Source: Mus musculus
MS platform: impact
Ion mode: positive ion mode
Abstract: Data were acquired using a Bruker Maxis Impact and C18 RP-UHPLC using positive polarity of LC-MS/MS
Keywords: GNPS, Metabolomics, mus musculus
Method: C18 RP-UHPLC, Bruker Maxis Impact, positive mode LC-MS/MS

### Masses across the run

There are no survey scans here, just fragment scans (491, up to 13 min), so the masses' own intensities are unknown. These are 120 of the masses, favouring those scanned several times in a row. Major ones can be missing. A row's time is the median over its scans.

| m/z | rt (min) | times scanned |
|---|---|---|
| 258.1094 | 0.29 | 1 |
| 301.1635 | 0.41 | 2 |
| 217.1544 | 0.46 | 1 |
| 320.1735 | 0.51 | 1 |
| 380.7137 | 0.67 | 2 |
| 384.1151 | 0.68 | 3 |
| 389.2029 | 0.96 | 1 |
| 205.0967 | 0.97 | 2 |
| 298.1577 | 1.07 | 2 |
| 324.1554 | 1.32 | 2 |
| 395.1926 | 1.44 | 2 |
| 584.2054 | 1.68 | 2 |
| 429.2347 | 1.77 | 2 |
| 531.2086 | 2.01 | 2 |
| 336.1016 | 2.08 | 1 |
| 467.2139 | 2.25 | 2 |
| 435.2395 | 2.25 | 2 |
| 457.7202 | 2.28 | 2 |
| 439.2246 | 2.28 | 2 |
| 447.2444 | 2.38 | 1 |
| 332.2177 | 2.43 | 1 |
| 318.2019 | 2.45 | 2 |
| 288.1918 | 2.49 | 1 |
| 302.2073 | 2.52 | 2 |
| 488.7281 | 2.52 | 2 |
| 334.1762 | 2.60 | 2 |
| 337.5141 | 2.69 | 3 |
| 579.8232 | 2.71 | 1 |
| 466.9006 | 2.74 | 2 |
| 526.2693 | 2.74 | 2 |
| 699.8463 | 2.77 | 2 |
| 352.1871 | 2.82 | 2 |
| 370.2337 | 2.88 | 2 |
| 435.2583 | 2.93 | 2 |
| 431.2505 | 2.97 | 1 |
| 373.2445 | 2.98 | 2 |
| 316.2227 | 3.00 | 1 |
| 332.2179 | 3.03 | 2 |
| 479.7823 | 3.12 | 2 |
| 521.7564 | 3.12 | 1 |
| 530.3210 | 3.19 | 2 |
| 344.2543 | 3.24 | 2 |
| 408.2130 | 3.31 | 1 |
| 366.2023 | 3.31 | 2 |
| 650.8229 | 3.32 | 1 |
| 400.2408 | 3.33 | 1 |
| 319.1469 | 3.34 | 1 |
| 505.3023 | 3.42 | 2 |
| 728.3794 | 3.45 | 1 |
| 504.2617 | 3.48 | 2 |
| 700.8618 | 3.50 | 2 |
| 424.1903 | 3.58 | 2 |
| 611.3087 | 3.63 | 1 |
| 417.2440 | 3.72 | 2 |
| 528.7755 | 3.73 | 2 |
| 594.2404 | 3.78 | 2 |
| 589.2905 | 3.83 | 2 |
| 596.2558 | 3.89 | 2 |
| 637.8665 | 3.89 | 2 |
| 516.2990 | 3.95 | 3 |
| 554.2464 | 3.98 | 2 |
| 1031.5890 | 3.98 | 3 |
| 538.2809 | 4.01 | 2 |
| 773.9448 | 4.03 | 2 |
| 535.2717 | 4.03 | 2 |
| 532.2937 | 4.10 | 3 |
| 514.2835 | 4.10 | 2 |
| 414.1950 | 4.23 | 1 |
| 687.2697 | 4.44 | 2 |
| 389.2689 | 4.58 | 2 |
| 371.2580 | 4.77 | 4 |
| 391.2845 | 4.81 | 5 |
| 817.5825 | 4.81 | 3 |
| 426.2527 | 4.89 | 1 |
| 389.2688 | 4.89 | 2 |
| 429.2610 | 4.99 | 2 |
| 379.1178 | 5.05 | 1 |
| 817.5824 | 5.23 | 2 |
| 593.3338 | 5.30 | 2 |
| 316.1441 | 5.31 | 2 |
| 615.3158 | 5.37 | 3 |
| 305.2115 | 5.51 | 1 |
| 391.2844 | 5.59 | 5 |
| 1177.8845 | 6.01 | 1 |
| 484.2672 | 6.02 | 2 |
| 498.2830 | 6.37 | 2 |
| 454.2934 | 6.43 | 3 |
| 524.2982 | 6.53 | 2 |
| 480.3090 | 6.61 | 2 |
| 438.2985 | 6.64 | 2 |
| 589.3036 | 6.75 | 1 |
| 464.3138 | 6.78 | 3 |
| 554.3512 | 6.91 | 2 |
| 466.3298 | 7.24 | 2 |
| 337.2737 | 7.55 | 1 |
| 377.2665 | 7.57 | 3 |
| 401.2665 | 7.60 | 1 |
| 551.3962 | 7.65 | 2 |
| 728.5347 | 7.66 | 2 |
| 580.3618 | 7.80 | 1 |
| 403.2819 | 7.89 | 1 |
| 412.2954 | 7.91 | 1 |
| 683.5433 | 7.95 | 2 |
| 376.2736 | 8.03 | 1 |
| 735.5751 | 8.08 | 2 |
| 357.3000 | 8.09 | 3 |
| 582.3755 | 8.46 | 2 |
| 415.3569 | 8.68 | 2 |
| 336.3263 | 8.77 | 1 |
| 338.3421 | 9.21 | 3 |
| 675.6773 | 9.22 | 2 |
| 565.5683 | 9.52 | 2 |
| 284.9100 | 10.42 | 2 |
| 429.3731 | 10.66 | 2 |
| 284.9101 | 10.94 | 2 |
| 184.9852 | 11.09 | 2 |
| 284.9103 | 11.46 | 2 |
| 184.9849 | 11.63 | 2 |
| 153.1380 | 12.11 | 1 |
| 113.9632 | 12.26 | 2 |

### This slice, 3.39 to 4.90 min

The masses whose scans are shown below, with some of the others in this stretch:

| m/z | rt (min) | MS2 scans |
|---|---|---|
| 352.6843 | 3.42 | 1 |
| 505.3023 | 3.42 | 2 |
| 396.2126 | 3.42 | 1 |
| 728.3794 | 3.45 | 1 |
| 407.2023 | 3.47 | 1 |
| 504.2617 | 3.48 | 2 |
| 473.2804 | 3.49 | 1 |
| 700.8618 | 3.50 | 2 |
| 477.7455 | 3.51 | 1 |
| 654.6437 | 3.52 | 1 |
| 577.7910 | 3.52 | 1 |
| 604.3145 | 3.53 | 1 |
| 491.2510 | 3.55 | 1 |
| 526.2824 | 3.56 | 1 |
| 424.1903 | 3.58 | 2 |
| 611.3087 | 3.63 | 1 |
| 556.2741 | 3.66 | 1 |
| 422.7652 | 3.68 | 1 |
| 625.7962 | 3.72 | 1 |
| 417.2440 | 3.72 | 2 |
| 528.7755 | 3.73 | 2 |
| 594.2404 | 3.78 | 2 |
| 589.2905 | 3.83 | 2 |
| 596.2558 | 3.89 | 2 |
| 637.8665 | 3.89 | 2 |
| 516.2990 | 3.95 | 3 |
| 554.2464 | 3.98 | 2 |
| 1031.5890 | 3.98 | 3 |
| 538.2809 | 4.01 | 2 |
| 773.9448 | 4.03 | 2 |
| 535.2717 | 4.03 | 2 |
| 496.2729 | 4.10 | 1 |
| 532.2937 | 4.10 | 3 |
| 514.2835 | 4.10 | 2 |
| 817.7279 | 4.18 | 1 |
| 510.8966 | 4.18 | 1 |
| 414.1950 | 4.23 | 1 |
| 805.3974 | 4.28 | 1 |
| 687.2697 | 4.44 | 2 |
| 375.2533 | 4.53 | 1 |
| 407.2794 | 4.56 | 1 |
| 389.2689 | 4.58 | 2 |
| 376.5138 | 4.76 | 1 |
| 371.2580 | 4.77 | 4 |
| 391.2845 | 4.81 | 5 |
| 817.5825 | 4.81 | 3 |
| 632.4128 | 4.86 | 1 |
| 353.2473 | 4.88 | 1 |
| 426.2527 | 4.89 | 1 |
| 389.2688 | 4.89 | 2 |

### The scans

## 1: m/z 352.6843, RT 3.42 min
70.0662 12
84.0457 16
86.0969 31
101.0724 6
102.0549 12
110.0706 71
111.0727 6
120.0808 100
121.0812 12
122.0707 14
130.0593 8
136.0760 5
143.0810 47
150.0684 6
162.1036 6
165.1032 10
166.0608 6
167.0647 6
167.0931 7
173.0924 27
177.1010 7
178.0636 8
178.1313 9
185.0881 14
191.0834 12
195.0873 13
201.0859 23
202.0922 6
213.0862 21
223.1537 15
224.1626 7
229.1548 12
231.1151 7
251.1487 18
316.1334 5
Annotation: Low-mass fragments fit 143.0810 C6H11N2O2+, 136.0760 C8H10NO+, 122.0707 C6H8N3+, 120.0808 C8H10N+, 110.0706 C5H8N3+, 102.0549 C4H8NO2+, 86.0969 C5H12N+.

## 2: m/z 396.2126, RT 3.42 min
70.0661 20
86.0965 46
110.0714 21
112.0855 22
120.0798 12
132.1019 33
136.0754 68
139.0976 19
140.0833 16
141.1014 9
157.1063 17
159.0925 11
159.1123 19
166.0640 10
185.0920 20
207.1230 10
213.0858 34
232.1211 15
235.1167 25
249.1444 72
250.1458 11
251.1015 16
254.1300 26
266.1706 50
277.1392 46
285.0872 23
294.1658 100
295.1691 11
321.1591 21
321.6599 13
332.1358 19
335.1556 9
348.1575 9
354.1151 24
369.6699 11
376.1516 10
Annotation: Tentative composition C19H30N3O6+. Confidence 0.67.
Peak assignments:
  m/z 86.0965 C5H12N+
  m/z 110.0714 C5H8N3+
  m/z 120.0798 C8H10N+
  m/z 132.1019 C6H14NO2+
  m/z 136.0754 C8H10NO+
  m/z 141.1014 C7H13N2O+
  m/z 159.1123 C7H15N2O2+
  m/z 166.0640 C12H8N+
  m/z 185.0920 C8H13N2O3+
  m/z 207.1230 C9H19O5+ loss of C10H11N3O
  m/z 213.0858 C9H13N2O4+ loss of C10H17NO2
  m/z 235.1167 C10H19O6+ loss of C9H11N3
  m/z 249.1444 C10H21N2O5+ loss of C9H9NO
  m/z 251.1015 C12H15N2O4+ loss of C7H15NO2
  m/z 254.1300 C17H18O2+•
  m/z 266.1706 C10H24N3O5+ loss of C9H6O
  m/z 277.1392 C11H21N2O6+ loss of C8H9N
  m/z 294.1658 C11H24N3O6+ loss of C8H6
  m/z 332.1358 C17H20N2O5+•

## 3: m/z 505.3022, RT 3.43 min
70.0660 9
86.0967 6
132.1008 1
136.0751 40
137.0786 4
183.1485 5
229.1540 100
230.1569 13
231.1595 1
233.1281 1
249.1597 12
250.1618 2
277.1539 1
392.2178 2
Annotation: [M+H]+ of C26H40N4O6; a weak lead is CCC(C)C(NC(=O)C1CCCN1C(=O)C(NC(=O)C(N)Cc1ccc(O)cc1)C(C)CC)C(=O)O or something close to it. Confidence 0.53.
Peak assignments:
  m/z 86.0967 C5H12N+
  m/z 136.0751 C8H10NO+
  m/z 183.1485 C10H19N2O+
  m/z 229.1540 C11H21N2O3+
  m/z 249.1597 C14H21N2O2+

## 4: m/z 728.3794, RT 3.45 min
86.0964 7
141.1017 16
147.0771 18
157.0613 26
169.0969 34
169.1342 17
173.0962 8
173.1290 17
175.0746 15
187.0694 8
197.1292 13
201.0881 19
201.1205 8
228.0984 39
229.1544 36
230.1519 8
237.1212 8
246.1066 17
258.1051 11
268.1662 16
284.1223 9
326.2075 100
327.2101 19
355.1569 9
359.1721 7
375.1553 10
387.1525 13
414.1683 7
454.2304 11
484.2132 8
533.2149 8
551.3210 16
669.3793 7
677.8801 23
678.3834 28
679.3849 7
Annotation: Low-mass fragments fit 86.0964 C5H12N+.

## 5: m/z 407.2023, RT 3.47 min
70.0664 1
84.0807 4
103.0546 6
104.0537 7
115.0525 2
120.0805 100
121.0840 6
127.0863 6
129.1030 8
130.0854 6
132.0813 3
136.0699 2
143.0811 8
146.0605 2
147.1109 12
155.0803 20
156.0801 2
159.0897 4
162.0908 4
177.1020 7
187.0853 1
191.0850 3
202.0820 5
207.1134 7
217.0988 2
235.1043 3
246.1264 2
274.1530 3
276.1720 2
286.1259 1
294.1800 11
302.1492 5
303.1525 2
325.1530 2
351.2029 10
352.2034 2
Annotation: Low-mass fragments fit 143.0811 C6H11N2O2+, 127.0863 C6H11N2O+, 120.0805 C8H10N+, 103.0546 C8H7+.

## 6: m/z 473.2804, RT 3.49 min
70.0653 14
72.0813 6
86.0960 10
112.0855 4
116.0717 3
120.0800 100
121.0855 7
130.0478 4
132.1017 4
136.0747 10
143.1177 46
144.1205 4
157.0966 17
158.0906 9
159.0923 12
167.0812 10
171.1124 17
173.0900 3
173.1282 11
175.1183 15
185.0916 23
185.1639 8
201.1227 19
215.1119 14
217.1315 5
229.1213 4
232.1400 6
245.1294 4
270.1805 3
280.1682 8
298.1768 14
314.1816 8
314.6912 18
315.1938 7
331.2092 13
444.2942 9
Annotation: Ion C22H41N4O5S+, likely [M+H]+ of C22H40N4O5S; structure open. This scan alone may not settle the call. Confidence 0.75.
Peak assignments:
  m/z 70.0653 C4H8N+
  m/z 72.0813 C4H10N+
  m/z 86.0960 C5H12N+
  m/z 120.0800 C8H10N+
  m/z 136.0747 C8H10NO+
  m/z 143.1177 C7H15N2O+
  m/z 157.0966 C7H13N2O2+
  m/z 167.0812 C8H11N2O2+
  m/z 171.1124 C8H15N2O2+
  m/z 173.1282 C8H17N2O2+
  m/z 175.1183 C6H15N4O2+
  m/z 185.0916 C8H13N2O3+
  m/z 185.1639 C10H21N2O+
  m/z 201.1227 C9H17N2O3+
  m/z 298.1768 C16H26O5+•
  m/z 315.1938 C20H27O3+

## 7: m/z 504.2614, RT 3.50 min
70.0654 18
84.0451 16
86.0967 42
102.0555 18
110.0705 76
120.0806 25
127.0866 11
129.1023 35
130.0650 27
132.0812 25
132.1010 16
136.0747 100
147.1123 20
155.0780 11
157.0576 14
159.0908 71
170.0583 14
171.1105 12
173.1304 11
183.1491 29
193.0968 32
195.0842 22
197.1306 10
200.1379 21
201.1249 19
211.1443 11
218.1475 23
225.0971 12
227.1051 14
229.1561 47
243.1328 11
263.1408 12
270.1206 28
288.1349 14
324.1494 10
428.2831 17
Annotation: Low-mass fragments fit 159.0908 C10H11N2+, 147.1123 C6H15N2O2+, 132.0812 C9H10N+, 130.0650 C9H8N+, 129.1023 C6H13N2O+, 127.0866 C6H11N2O+, 120.0806 C8H10N+, 110.0705 C5H8N3+, 86.0967 C5H12N+, 70.0654 C4H8N+.

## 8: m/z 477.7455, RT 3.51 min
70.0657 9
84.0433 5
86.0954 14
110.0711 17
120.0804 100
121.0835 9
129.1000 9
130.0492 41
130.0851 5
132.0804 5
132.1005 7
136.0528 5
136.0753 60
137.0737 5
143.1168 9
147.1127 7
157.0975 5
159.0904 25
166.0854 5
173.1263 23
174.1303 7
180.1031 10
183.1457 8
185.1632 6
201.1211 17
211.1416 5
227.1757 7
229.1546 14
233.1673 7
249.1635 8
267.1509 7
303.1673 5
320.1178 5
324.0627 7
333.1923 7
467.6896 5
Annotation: Low-mass fragments fit 159.0904 C10H11N2+, 136.0753 C8H10NO+, 132.0804 C9H10N+, 130.0492 C5H8NO3+, 120.0804 C8H10N+, 86.0954 C5H12N+, 70.0657 C4H8N+.

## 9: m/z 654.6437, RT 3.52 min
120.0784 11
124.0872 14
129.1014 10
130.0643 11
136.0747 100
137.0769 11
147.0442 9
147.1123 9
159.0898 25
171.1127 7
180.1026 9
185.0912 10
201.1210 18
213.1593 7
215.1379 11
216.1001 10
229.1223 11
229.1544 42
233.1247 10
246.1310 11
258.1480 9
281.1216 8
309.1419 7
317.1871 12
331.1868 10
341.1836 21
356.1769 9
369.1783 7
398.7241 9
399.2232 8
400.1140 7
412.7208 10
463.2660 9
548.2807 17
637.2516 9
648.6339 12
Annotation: Low-mass fragments fit 147.1123 C6H15N2O2+, 130.0643 C9H8N+.

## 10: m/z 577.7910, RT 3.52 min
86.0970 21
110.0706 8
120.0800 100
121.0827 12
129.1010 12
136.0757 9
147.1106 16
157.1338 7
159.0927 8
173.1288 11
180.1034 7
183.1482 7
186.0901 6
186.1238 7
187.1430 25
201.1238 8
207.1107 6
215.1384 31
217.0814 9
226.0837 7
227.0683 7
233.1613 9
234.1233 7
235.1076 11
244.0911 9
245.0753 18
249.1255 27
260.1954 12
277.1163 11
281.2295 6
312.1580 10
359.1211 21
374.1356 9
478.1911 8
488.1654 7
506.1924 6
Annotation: Low-mass fragments fit 157.1338 C8H17N2O+, 136.0757 C8H10NO+, 120.0800 C8H10N+, 110.0706 C5H8N3+.

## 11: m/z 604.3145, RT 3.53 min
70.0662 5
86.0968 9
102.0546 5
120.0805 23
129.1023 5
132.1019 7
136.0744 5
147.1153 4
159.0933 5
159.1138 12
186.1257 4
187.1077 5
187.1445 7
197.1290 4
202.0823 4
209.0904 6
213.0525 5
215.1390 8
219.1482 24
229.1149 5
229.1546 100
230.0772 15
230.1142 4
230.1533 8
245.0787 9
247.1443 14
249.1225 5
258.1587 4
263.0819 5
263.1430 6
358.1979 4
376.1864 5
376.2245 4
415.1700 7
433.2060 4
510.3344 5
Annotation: Low-mass fragments fit 132.1019 C6H14NO2+, 129.1023 C6H13N2O+, 120.0805 C8H10N+, 102.0546 C4H8NO2+, 86.0968 C5H12N+.

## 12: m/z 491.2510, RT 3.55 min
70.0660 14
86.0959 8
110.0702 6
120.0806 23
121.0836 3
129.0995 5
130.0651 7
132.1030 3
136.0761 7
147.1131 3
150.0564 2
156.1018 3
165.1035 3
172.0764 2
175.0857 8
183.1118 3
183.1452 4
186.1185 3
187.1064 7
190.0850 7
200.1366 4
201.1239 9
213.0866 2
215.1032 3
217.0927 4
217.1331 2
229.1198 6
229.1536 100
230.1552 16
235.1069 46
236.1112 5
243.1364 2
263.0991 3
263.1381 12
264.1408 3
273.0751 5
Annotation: Ion C24H35N4O7+, likely [M+H]+ of C24H34N4O7; structure open. Confidence 0.87.
Possible structures for C24H34N4O7 [M+H]+ (probability):
  CCC(C)C(NC(=O)C1CCCN1C(=O)C(Cc1ccccc1)NC(=O)C(N)CC(=O)O)C(=O)O (in silico) (0.15)
  CC(C)CC(NC(=O)C1CCCN1C(=O)C(Cc1ccccc1)NC(=O)C(N)CC(=O)O)C(=O)O (in silico) (0.06)
  something else (0.79)
Peak assignments:
  m/z 86.0959 C5H12N+
  m/z 110.0702 C5H8N3+
  m/z 120.0806 C8H10N+
  m/z 130.0651 C9H8N+
  m/z 136.0761 C8H10NO+
  m/z 175.0857 C10H11N2O+
  m/z 187.1064 C8H15N2O3+
  m/z 190.0850 C11H12NO2+
  m/z 217.0927 C7H13N4O4+
  m/z 229.1536 C11H21N2O3+
  m/z 235.1069 C12H15N2O3+
  m/z 263.1381 C14H19N2O3+
  m/z 273.0751 C15H13O5+

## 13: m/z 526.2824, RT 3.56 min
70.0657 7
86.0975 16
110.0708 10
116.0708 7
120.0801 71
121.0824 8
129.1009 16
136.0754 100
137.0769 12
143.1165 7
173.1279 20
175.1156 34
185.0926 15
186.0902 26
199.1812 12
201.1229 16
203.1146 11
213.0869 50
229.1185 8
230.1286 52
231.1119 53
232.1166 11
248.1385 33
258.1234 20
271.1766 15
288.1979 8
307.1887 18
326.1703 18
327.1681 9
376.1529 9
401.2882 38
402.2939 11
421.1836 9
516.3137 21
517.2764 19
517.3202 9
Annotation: Low-mass fragments fit 136.0754 C8H10NO+, 120.0801 C8H10N+, 116.0708 C5H10NO2+, 110.0708 C5H8N3+, 70.0657 C4H8N+.

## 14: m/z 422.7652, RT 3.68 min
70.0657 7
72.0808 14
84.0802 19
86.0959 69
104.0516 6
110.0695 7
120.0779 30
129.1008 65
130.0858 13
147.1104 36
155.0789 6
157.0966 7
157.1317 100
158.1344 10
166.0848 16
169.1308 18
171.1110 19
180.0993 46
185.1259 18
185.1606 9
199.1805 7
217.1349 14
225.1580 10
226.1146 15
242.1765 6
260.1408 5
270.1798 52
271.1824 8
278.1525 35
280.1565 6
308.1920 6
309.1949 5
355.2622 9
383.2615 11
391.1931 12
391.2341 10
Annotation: Low-mass fragments fit 157.0966 C7H13N2O2+, 130.0858 C6H12NO2+, 86.0959 C5H12N+, 84.0802 C5H10N+, 72.0808 C4H10N+, 70.0657 C4H8N+.

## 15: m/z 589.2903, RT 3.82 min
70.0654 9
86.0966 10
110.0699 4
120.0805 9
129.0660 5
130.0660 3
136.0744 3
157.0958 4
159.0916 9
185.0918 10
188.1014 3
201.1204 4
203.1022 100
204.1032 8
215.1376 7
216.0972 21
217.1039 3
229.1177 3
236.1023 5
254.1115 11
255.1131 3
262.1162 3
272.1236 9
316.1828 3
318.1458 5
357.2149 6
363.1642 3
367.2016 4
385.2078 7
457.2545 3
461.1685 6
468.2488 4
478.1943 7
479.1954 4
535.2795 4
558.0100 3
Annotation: Low-mass fragments fit 159.0916 C10H11N2+, 120.0805 C8H10N+, 86.0966 C5H12N+, 70.0654 C4H8N+.

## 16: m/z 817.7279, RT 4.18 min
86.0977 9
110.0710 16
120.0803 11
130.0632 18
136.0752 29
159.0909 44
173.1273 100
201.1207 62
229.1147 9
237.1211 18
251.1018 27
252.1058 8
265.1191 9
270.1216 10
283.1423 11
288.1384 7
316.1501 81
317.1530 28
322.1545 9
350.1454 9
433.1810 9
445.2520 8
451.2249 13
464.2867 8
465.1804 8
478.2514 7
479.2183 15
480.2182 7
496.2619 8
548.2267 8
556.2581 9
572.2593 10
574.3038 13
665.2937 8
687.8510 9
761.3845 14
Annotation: Low-mass fragments fit 159.0909 C10H11N2+, 136.0752 C8H10NO+, 120.0803 C8H10N+.

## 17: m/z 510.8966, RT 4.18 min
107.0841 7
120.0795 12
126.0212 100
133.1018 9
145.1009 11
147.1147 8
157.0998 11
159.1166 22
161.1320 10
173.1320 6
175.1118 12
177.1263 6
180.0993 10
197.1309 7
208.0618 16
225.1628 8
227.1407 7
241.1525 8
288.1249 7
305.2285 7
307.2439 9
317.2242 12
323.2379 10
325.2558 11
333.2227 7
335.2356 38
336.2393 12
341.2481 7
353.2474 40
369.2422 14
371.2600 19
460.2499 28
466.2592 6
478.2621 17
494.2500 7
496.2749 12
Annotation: Low-mass fragments fit 173.1320 C13H17+, 161.1320 C12H17+, 159.1166 C12H15+, 145.1009 C11H13+, 120.0795 C8H10N+.

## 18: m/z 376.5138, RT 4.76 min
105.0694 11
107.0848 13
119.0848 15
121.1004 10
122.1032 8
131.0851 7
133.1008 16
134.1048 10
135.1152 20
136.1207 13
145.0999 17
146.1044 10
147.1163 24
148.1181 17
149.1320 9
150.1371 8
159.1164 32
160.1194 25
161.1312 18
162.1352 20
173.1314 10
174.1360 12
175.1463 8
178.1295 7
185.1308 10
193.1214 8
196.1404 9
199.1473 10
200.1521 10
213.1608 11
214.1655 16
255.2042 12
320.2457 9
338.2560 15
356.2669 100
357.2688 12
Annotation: Low-mass fragments fit 173.1314 C13H17+, 161.1312 C12H17+, 159.1164 C12H15+, 149.1320 C11H17+, 147.1163 C11H15+, 145.0999 C11H13+, 133.1008 C10H13+, 131.0851 C10H11+, 121.1004 C9H13+, 119.0848 C9H11+, 107.0848 C8H11+, 105.0694 C8H9+.

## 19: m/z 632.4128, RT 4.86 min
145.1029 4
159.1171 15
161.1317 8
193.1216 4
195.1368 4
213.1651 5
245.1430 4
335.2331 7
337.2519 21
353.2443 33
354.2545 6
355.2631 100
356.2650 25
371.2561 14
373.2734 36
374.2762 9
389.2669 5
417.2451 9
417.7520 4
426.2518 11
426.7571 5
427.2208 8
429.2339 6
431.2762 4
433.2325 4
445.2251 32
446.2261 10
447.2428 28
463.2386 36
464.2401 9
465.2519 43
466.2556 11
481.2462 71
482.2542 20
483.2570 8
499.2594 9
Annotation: Low-mass fragments fit 161.1317 C12H17+, 159.1171 C12H15+.

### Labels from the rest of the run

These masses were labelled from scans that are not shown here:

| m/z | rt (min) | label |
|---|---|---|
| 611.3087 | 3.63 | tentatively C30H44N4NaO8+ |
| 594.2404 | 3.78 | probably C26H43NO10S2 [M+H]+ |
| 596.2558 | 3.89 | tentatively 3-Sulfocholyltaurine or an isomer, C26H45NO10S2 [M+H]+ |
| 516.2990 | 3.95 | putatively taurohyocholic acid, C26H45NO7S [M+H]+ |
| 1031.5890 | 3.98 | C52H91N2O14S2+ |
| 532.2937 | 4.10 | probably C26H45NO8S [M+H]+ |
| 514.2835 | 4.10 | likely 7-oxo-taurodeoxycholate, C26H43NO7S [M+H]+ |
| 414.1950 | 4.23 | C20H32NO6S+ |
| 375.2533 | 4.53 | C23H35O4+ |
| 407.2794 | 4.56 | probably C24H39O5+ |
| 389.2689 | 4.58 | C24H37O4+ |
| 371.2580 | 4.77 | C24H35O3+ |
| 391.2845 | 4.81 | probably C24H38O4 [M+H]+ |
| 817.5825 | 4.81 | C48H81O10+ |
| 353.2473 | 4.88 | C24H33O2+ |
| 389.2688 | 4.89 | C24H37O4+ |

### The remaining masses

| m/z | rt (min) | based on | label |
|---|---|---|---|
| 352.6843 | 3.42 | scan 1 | not assigned |
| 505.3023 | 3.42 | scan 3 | tentatively CCC(C)C(NC(=O)C1CCCN1C(=O)C(NC(=O)C(N)Cc1ccc(O)cc1)C(C)CC)C(=O)O or an isomer, C26H40N4O6 [M+H]+ |
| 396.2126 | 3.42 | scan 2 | tentatively C19H30N3O6+ |
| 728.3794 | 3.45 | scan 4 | not assigned |
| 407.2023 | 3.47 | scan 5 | not assigned |
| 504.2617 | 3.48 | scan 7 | not assigned |
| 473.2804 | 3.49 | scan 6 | probably C22H40N4O5S [M+H]+ |
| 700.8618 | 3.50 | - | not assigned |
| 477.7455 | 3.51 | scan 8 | not assigned |
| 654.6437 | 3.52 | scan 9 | not assigned |
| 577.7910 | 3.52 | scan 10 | not assigned |
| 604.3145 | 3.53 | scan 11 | not assigned |
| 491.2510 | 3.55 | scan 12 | probably C24H34N4O7 [M+H]+ |
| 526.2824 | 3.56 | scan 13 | not assigned |
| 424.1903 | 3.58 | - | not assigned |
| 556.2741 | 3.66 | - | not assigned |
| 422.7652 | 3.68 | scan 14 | not assigned |
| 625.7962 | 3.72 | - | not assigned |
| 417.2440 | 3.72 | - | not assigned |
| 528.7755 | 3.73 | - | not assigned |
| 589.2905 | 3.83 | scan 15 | not assigned |
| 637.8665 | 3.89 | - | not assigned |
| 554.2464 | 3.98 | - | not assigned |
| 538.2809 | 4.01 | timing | probably [M+Na]+ of the molecule that gives 516.2990 (putatively taurohyocholic acid) |
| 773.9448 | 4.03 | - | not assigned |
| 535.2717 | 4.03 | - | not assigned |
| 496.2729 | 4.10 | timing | probably [M+H-H2O]+ of the molecule that gives 514.2835 (likely 7-oxo-taurodeoxycholate) |
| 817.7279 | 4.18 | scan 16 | not assigned |
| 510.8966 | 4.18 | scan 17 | not assigned |
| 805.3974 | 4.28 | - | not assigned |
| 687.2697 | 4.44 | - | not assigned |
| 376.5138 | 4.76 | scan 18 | not assigned |
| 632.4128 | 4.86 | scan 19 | not assigned |
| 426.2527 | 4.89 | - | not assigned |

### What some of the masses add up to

- At 3.95 min, 2 masses probably come from one molecule, putatively taurohyocholic acid (C26H45NO7S): 516.2990 [M+H]+ and 538.2809 [M+Na]+.
- At 4.10 min, 2 masses probably come from one molecule, likely 7-oxo-taurodeoxycholate (C26H43NO7S): 514.2835 [M+H]+ and 496.2729 [M+H-H2O]+.